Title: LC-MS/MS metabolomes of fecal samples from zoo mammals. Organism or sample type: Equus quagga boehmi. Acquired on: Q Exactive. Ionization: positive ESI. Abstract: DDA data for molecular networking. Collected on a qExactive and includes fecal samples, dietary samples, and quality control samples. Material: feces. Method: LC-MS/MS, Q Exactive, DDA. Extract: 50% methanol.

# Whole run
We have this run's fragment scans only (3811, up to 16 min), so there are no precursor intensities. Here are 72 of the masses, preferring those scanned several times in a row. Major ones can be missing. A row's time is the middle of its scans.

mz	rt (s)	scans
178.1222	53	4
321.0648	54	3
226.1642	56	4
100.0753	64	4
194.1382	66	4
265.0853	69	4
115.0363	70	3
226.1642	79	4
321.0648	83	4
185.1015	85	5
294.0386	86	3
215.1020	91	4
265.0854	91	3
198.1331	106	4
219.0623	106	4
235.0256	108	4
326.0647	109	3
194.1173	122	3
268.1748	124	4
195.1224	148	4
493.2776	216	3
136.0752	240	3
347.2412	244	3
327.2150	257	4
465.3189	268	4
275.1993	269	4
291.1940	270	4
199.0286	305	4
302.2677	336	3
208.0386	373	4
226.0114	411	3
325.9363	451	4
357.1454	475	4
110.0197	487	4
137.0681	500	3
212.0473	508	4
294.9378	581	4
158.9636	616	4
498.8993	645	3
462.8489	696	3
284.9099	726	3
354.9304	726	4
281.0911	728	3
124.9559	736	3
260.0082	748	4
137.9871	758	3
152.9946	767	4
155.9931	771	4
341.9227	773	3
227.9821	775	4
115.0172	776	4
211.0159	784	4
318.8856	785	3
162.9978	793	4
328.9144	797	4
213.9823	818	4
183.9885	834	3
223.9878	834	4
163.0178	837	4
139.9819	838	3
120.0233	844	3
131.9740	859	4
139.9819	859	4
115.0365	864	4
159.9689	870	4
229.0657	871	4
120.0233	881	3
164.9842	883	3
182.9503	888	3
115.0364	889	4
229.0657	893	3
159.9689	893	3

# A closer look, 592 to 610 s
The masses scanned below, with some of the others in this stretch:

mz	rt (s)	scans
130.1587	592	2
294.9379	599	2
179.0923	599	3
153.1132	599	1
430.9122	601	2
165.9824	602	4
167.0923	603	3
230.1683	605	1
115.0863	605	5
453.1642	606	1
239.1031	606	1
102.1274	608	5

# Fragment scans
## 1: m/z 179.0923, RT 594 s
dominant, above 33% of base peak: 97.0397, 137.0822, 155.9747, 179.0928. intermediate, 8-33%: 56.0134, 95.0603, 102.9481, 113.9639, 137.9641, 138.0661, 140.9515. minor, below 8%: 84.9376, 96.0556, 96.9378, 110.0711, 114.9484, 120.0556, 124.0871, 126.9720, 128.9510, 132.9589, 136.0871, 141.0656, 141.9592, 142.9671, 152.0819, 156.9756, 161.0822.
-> Tentative composition C8H11N4O+. Confidence 0.80.
Annotated peaks: 179.0928: precursor | 152.0819: C7H10N3O+ (HCN lost) | 138.0661: C6H8N3O+ (C2H3N lost) | 137.0822: C6H9N4+ (C2H2O lost) | 136.0871: C7H10N3+ (HNCO lost) | 120.0556: C6H6N3+ (C2H5NO lost) | 110.0711: C5H8N3+ (C3H3NO lost) | 97.0397: C4H5N2O+ (C4H6N2 lost) | 96.0556: C4H6N3+ (C4H5NO lost) | 95.0603: C5H7N2+ (C3H4N2O lost) | 56.0134: C2H2NO+

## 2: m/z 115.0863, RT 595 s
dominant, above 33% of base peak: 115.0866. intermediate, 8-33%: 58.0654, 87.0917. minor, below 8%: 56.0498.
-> [M+H]+ of C5H10N2O; best candidate, uncertain: 1,3-Dimethyl-2-imidazolidinone, CN1CCN(C)C1=O. Confidence 0.68.
Possible structures for C5H10N2O [M+H]+ (probability): 1,3-Dimethyl-2-imidazolidinone, CN1CCN(C)C1=O, p=0.68 | 1-methylpiperazin-2-one, CN1CCNCC1=O, p=0.07 | not listed, p=0.25
Annotated peaks: 115.0866: precursor | 87.0917: C4H11N2+ (CO lost) | 58.0654: C3H8N+ (C2H3NO lost) | 56.0498: C3H6N+ (C2H5NO lost)

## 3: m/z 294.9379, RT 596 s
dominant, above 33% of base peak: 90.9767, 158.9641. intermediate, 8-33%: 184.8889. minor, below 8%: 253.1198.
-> Reads as salt cluster ion. Confidence 0.80.

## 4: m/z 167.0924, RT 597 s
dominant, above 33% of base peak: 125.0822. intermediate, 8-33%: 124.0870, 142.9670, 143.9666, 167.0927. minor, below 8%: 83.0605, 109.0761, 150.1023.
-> Likely formula C7H10N4O ([M+H]+, ion C7H11N4O+). Confidence 0.80.
Annotated peaks: 167.0927: precursor | 125.0822: C5H9N4+ (C2H2O lost) | 124.0870: C6H10N3+ (HNCO lost)

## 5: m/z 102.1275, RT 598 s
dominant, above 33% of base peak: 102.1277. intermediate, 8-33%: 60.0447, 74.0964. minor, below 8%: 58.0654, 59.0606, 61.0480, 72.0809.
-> The ion is C6H16N+.

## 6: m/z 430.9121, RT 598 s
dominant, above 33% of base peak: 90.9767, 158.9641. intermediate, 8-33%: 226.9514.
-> Reads as salt cluster ion. Confidence 0.84.

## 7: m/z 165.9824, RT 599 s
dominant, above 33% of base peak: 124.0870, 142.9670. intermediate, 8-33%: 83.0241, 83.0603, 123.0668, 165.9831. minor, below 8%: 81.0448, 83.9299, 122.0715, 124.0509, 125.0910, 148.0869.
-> Unknown.

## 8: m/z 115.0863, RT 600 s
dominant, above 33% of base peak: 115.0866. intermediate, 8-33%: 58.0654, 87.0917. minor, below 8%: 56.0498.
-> [M+H]+ of C5H10N2O; best candidate, uncertain: 1,3-Dimethyl-2-imidazolidinone, CN1CCN(C)C1=O. Confidence 0.68.
Possible structures for C5H10N2O [M+H]+ (probability): 1,3-Dimethyl-2-imidazolidinone, CN1CCN(C)C1=O, p=0.68 | 1-methylpiperazin-2-one, CN1CCNCC1=O, p=0.07 | not listed, p=0.25
Annotated peaks: 115.0866: precursor | 87.0917: C4H11N2+ (CO lost) | 58.0654: C3H8N+ (C2H3NO lost) | 56.0498: C3H6N+ (C2H5NO lost)

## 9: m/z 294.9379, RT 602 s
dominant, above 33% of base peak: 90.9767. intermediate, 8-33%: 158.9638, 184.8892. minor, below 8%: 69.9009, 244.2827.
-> Reads as salt cluster ion. Confidence 0.80.

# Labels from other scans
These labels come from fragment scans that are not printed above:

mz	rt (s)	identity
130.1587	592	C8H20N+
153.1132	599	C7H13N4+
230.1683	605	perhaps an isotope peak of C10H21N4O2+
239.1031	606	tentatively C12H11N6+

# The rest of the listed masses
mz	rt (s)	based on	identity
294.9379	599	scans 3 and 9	probably a salt cluster ion
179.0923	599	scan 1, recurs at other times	tentatively C8H11N4O+ (perhaps background, or a peak's tail)
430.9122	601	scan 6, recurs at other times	probably a salt cluster ion (perhaps background, or a peak's tail)
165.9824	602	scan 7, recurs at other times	unknown (perhaps background, or a peak's tail)
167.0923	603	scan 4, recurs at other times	probably C7H10N4O [M+H]+ (perhaps background, or a peak's tail)
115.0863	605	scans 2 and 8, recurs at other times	tentatively 1,3-Dimethyl-2-imidazolidinone, C5H10N2O [M+H]+ (perhaps background, or a peak's tail)
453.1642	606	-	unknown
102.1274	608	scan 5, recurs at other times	probably C6H16N+ (perhaps background, or a peak's tail)